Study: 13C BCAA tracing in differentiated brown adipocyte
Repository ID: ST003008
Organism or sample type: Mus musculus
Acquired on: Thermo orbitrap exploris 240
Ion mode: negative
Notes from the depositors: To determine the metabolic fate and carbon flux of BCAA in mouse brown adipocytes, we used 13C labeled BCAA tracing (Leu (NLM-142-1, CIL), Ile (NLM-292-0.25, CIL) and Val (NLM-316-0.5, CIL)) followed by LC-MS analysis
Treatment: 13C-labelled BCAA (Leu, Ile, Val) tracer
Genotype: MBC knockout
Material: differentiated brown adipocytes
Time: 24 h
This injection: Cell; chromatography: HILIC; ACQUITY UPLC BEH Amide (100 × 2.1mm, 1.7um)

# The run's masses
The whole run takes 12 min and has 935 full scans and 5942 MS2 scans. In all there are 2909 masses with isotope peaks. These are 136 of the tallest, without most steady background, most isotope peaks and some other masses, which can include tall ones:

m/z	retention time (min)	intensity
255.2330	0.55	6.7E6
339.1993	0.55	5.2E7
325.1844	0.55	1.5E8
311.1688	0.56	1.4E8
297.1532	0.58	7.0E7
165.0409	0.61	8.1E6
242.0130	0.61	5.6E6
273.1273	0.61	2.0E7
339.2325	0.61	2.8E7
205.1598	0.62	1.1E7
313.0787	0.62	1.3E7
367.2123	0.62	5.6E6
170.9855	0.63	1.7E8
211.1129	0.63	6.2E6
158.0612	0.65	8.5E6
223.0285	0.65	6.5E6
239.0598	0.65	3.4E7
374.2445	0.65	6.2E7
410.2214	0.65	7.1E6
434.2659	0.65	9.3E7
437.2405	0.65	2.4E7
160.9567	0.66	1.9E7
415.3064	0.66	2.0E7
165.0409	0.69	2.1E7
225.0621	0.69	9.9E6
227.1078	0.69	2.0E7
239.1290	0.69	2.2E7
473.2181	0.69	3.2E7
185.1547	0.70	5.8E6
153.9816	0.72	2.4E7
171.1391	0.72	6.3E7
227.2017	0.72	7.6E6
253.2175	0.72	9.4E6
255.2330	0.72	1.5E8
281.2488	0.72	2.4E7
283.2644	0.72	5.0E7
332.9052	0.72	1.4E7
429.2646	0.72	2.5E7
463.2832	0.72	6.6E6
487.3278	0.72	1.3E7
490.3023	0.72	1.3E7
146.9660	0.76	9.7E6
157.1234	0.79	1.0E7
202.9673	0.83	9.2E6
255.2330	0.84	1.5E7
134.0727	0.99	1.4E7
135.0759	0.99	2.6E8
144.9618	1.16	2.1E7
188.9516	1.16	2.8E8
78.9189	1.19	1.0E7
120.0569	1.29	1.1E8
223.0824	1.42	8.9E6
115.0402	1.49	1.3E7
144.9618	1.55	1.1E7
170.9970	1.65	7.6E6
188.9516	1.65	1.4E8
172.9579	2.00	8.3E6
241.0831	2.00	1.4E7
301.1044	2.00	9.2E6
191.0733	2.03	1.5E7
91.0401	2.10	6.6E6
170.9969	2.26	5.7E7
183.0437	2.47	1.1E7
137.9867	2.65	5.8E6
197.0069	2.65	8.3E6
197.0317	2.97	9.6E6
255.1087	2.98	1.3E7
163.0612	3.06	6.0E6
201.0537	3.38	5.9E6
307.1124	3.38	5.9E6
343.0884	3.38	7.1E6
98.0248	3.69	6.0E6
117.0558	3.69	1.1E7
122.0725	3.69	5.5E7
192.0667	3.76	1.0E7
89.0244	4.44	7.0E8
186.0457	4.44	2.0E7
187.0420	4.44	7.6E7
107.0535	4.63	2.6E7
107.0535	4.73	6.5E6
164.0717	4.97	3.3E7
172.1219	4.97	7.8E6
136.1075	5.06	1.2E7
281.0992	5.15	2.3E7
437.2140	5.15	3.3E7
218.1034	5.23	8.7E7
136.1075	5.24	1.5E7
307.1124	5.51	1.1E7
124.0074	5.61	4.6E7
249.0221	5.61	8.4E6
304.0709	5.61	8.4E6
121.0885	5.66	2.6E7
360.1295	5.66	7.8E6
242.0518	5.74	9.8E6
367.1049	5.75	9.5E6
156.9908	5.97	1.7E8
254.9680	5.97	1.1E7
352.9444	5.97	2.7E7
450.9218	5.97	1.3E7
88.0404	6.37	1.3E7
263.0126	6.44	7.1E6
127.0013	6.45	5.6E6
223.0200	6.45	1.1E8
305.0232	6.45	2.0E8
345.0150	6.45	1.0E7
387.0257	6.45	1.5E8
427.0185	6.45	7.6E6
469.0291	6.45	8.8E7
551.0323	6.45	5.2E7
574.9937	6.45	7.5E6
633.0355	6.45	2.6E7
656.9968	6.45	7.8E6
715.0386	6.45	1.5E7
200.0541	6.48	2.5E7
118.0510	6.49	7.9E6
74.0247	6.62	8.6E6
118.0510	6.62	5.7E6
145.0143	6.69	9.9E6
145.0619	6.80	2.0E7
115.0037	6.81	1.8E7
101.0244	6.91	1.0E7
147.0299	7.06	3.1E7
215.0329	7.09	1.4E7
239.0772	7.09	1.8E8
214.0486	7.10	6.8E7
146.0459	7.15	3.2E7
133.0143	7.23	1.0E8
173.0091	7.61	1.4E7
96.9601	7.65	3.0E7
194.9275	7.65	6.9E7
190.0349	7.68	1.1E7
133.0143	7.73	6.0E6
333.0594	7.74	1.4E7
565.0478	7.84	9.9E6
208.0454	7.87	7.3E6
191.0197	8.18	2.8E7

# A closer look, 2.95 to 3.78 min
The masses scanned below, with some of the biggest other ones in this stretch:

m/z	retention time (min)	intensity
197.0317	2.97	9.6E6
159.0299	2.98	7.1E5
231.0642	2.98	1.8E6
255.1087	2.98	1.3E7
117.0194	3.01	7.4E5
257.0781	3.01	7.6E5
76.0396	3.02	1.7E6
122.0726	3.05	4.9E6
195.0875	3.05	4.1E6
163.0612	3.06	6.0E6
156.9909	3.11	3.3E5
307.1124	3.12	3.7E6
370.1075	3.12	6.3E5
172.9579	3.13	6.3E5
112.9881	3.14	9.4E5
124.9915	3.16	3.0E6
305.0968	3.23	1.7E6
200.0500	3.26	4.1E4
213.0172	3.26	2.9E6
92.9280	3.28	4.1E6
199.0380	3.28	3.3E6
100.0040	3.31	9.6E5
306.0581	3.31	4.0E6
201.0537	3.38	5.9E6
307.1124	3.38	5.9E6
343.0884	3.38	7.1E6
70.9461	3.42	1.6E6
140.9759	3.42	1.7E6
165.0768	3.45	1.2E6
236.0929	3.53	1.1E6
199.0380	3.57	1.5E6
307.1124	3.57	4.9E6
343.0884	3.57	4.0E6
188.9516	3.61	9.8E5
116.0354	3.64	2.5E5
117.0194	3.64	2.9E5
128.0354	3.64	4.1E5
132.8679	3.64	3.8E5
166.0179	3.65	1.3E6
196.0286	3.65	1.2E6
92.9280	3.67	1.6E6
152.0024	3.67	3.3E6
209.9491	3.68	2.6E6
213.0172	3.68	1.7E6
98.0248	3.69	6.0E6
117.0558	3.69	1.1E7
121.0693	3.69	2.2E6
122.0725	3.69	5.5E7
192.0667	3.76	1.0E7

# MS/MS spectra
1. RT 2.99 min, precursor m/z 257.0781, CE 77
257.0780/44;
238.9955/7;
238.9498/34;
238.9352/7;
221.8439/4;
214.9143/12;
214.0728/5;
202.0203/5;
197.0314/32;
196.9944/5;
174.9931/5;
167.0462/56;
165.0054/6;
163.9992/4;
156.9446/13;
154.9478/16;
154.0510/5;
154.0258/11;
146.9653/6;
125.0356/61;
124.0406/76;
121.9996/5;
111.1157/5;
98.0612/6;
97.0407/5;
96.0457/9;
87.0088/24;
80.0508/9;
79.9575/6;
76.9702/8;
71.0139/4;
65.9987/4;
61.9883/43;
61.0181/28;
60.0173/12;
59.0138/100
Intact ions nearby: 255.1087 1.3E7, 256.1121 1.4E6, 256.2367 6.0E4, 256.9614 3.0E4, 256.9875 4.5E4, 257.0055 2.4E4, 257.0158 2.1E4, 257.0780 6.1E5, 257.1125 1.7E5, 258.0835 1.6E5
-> Ion formula C10H13N2O6-; adduct and structure open. Confidence 1.00.
Annotated peaks:
257.0780 C10H13N2O6- precursor
214.0728 C9H12NO5- (loss of HNCO)
167.0462 C7H7N2O3- (loss of C3H6O3)
154.0510 C7H8NO3-
125.0356 C5H5N2O2-
124.0406 C6H6NO2-
98.0612 C5H8NO-
97.0407 C4H5N2O-
96.0457 C5H6NO-
87.0088 C3H3O3-
80.0508 C5H6N-
71.0139 C3H3O2-
65.9987 C3NO-
59.0138 C2H3O2-

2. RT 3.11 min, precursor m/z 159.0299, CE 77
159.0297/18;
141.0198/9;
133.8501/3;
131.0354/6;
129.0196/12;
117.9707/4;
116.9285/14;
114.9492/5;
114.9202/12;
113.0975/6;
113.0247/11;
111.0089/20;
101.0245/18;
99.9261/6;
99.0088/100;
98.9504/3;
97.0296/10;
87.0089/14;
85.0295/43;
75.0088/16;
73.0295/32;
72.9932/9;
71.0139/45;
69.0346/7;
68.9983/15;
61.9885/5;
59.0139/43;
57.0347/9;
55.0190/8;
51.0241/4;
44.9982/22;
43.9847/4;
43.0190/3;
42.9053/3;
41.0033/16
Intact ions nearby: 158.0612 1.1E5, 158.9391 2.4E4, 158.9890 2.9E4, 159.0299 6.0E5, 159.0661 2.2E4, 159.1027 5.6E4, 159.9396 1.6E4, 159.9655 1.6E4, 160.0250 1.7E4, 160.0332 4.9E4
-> Ion formula C6H7O5-; adduct and structure open. Confidence 1.00.
Annotated peaks:
159.0297 C6H7O5- precursor
141.0198 C6H5O4- (loss of H2O)
131.0354 C5H7O4- (loss of CO)
129.0196 C5H5O4- (loss of CH2O)
113.0247 C5H5O3- (loss of CH2O2)
111.0089 C5H3O3- (loss of CH4O2)
101.0245 C4H5O3- (loss of C2H2O2)
99.0088 C4H3O3- (loss of C2H4O2)
97.0296 C5H5O2- (loss of CH2O3)
87.0089 C3H3O3- (loss of C3H4O2)
85.0295 C4H5O2- (loss of C2H2O3)
75.0088 C2H3O3- (loss of C4H4O2)
73.0295 C3H5O2- (loss of C3H2O3)
72.9932 C2HO3- (loss of C4H6O2)
71.0139 C3H3O2- (loss of C3H4O3)
69.0346 C4H5O- (loss of C2H2O4)
68.9983 C3HO2- (loss of C3H6O3)
59.0139 C2H3O2-
57.0347 C3H5O-
55.0190 C3H3O-
44.9982 CHO2-
41.0033 C2HO-

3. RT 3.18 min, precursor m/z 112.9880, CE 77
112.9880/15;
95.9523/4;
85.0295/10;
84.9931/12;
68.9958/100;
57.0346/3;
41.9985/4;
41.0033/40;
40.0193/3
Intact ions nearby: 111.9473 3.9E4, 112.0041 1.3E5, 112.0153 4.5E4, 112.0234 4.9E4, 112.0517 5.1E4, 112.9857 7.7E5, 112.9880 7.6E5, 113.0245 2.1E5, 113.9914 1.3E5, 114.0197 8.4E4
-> Small ions: 41.0033 C2HO-. The spectrum may be mixed.

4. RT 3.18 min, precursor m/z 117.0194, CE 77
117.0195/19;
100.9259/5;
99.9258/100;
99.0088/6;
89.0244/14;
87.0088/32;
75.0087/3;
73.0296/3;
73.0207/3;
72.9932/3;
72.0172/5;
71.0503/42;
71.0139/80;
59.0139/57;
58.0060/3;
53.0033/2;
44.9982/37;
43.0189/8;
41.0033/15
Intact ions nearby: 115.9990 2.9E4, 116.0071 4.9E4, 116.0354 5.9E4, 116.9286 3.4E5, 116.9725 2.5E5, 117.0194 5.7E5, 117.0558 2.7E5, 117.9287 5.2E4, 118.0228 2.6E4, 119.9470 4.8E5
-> Ion formula C4H5O4-; adduct and structure open. Confidence 0.99. The spectrum may be mixed.
Annotated peaks:
117.0195 C4H5O4- precursor
99.0088 C4H3O3- (loss of H2O)
89.0244 C3H5O3- (loss of CO)
87.0088 C3H3O3- (loss of CH2O)
71.0139 C3H3O2- (loss of CH2O2)
59.0139 C2H3O2- (loss of C2H2O2)
44.9982 CHO2- (loss of C3H4O2)
43.0189 C2H3O- (loss of C2H2O3)
41.0033 C2HO- (loss of C2H4O3)

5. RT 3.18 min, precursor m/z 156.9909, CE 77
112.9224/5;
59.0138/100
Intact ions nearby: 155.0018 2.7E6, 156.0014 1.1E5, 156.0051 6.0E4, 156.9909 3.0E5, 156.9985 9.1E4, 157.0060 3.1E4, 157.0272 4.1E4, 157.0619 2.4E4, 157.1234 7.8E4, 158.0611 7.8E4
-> Losses from the precursor: H3PO4 to 59.0138. Small ions: 59.0138 C2H3O2-. The spectrum may be mixed.

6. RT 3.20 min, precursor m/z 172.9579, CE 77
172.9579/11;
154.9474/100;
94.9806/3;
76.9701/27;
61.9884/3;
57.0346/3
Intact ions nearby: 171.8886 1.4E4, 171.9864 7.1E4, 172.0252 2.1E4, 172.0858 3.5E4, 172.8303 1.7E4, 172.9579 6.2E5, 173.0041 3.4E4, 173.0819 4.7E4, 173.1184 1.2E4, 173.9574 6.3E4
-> Losses from the precursor: H2O to 154.9474. Candidate ion formulas, none certain: C5H2ClN2OS-, score 0.48.

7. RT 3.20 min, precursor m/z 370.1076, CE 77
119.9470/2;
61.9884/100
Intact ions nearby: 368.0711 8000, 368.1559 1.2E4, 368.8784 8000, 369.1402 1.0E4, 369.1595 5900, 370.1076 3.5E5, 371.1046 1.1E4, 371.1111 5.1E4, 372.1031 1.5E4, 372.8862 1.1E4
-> Ion formula probably C15H20N3O6S-. Confidence 0.77.

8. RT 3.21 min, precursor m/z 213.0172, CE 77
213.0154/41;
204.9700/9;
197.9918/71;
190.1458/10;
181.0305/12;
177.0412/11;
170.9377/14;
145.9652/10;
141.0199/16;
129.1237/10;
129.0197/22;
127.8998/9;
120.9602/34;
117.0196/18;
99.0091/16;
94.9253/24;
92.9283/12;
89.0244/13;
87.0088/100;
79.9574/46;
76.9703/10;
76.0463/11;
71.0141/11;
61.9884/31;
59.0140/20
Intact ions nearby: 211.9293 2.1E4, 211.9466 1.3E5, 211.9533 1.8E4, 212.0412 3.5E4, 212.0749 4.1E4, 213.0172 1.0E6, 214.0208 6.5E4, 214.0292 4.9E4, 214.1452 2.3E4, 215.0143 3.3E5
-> Ion formula probably C6H10ClO6-.

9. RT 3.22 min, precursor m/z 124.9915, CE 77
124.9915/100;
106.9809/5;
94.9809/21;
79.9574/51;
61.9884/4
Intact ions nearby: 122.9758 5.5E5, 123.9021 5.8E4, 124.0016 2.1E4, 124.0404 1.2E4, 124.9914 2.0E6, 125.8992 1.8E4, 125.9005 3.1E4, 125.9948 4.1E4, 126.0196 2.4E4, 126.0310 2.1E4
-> Likely Isethionic acid, O=S(=O)(O)CCO (C2H6O4S, [M-H]-). Confidence 0.89. Likely class: Organic sulfonic acids and derivatives.
Candidates for C2H6O4S [M-H]-, with the chance of each:
Isethionic acid, O=S(=O)(O)CCO: 89%
none of these: 11%
Annotated peaks:
124.9915 C2H5O4S- precursor
106.9809 C2H3O3S- (loss of H2O)
94.9809 CH3O3S- (loss of CH2O)

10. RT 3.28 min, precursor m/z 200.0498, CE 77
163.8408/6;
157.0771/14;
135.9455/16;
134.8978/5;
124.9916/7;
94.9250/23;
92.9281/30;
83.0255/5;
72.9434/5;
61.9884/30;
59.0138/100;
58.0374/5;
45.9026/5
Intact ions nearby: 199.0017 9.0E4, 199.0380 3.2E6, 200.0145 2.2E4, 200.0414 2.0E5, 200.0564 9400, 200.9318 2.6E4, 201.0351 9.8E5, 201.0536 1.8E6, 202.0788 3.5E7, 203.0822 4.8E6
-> Small ions: 83.0255 C3H3N2O-, 59.0138 C2H3O2-. The spectrum may be mixed.

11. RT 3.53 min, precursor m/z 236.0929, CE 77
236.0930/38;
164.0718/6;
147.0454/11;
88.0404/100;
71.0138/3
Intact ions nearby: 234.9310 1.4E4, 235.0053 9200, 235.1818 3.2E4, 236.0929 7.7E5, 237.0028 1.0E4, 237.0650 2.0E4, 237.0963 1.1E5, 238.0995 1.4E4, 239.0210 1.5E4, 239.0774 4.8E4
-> Putatively N-lactoyl-phenylalanine (C12H15NO4, [M-H]-): CC(O)C(O)=NC(Cc1ccccc1)C(=O)O.
Annotated peaks:
236.0930 C12H14NO4- precursor
164.0718 C9H10NO2- (loss of C3H4O2)
147.0454 C9H7O2- (*C(Cc1ccccc1)C(=O)O)
88.0404 C3H6NO2-
71.0138 C3H3O2-

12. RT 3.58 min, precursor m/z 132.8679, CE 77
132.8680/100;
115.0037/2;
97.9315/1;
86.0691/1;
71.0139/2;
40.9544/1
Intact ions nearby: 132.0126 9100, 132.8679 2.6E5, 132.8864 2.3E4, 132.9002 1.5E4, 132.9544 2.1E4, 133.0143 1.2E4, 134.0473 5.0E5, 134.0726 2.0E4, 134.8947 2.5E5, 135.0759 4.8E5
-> Unassigned.

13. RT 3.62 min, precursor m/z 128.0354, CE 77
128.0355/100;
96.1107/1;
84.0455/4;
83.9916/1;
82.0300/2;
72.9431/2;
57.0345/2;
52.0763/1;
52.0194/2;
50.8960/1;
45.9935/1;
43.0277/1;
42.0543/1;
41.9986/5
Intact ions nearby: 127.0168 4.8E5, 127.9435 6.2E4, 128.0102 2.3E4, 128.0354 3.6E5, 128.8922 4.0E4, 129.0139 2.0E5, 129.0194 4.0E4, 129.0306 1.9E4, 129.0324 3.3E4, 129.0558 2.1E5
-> Ion formula C5H6NO3-; adduct and structure open. Confidence 1.00.
Annotated peaks:
128.0355 C5H6NO3- precursor
84.0455 C4H6NO- (loss of CO2)
82.0300 C4H4NO- (loss of CH2O2)
57.0345 C3H5O- (loss of C2HNO2)
52.0194 C3H2N- (loss of C2H4O3)
41.9986 CNO- (loss of C4H6O2)

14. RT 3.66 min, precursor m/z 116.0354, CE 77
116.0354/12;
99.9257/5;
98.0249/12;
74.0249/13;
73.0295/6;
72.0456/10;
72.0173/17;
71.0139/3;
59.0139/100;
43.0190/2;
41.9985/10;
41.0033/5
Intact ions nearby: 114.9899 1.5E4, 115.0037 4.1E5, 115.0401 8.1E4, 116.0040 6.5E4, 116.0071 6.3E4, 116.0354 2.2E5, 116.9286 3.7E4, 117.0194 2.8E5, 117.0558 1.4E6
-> Ion formula C4H6NO3-; adduct and structure open. Confidence 1.00.
Annotated peaks:
116.0354 C4H6NO3- precursor
98.0249 C4H4NO2- (loss of H2O)
74.0249 C2H4NO2- (loss of C2H2O)
73.0295 C3H5O2- (loss of HNCO)
72.0456 C3H6NO- (loss of CO2)
59.0139 C2H3O2- (loss of C2H3NO)
41.9985 CNO- (loss of C3H6O2)
41.0033 C2HO- (loss of C2H5NO2)

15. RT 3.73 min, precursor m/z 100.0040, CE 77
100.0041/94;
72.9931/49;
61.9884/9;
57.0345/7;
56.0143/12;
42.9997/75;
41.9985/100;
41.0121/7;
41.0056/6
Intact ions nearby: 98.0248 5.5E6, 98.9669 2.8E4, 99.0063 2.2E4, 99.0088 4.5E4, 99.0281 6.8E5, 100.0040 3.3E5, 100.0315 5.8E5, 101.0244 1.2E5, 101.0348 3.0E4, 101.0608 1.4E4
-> C3H2NO3-; most likely C3H3NO3 as [M-H]-. No structure assigned. Confidence 0.97.
Candidates for C3H3NO3 [M-H]-, with the chance of each:
4-hydroxy-2H-1,2-oxazol-5-one, O=c1o[nH]cc1O: 12%
2,4-Oxazolidinedione, O=C1COC(=O)N1: 11%
2-cyano-2-hydroxyacetic acid, N#CC(O)C(=O)O (in silico): 5%
1,3-oxazole-4,5-diol, Oc1ncoc1O: 4%
3-oxoaziridine-2-carboxylic acid, O=C(O)C1NC1=O: 4%
none of these: 64%
Annotated peaks:
100.0041 C3H2NO3- precursor
72.9931 C2HO3- (loss of HCN)
56.0143 C2H2NO- (loss of CO2)
41.9985 CNO- (loss of C2H2O2)

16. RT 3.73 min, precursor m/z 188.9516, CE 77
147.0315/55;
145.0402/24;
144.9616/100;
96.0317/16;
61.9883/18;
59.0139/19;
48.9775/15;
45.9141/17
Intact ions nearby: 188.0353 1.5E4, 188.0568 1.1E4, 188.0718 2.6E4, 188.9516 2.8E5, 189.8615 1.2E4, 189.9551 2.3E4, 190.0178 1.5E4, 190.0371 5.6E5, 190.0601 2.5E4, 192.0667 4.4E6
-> Ion formula C7H3Cl2O2-; adduct and structure open. Some main peaks are unassigned, so the spectrum may be mixed.

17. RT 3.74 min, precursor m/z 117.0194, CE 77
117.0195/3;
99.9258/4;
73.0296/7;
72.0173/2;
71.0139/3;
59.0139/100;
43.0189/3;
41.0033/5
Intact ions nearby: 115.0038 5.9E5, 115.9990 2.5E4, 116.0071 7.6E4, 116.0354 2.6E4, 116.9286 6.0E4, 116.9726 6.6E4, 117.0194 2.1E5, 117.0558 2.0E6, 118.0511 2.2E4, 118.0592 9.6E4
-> Ion formula C4H5O4-; adduct and structure open. Confidence 1.00.
Annotated peaks:
117.0195 C4H5O4- precursor
73.0296 C3H5O2- (loss of CO2)
59.0139 C2H3O2- (loss of C2H2O2)
41.0033 C2HO- (loss of C2H4O3)

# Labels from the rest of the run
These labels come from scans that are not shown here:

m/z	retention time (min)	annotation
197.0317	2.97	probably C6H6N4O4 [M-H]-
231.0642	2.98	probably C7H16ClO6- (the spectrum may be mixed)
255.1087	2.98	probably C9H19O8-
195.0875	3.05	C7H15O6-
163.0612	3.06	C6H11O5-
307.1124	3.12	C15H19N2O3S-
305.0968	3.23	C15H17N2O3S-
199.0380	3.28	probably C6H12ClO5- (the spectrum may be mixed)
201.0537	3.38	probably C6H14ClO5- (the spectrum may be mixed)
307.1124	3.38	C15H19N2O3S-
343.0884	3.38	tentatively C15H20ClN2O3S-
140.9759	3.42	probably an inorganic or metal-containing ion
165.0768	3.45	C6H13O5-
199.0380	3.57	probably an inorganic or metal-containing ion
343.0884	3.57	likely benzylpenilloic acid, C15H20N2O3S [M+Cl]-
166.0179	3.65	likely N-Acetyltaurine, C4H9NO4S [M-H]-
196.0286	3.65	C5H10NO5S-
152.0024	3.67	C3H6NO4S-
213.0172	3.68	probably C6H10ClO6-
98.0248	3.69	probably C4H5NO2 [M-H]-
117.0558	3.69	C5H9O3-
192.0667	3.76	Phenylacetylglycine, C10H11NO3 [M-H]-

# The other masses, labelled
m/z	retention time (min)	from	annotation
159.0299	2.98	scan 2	C6H7O5-
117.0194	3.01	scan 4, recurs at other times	C4H5O4- (the spectrum may be mixed) (perhaps background, or a peak's tail)
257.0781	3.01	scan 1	C10H13N2O6-
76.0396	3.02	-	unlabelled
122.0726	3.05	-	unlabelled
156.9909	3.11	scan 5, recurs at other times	unlabelled (perhaps background, or a peak's tail)
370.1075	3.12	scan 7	tentatively C15H20N3O6S-
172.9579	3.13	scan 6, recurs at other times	unlabelled (perhaps background, or a peak's tail)
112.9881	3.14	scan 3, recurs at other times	unlabelled (perhaps background, or a peak's tail)
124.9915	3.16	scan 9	likely Isethionic acid, C2H6O4S [M-H]-
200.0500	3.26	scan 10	unlabelled
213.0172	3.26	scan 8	tentatively C6H10ClO6-
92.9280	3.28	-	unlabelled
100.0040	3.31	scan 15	probably C3H3NO3 [M-H]-
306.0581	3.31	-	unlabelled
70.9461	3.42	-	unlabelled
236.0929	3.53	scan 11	putatively N-lactoyl-phenylalanine, C12H15NO4 [M-H]-
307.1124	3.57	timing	probably [M-H]- of the molecule that gives 343.0884 (likely benzylpenilloic acid)
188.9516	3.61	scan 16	probably C7H3Cl2O2- (the spectrum may be mixed)
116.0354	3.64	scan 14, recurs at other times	C4H6NO3- (perhaps background, or a peak's tail)
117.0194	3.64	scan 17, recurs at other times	C4H5O4- (perhaps background, or a peak's tail)
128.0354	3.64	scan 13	C5H6NO3-
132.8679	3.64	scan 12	unlabelled
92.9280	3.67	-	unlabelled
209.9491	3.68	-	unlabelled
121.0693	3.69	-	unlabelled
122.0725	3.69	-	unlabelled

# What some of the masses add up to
- At 3.57 min, 2 masses probably come from one molecule, likely benzylpenilloic acid (C15H20N2O3S): 343.0884 [M+Cl]- and 307.1124 [M-H]-.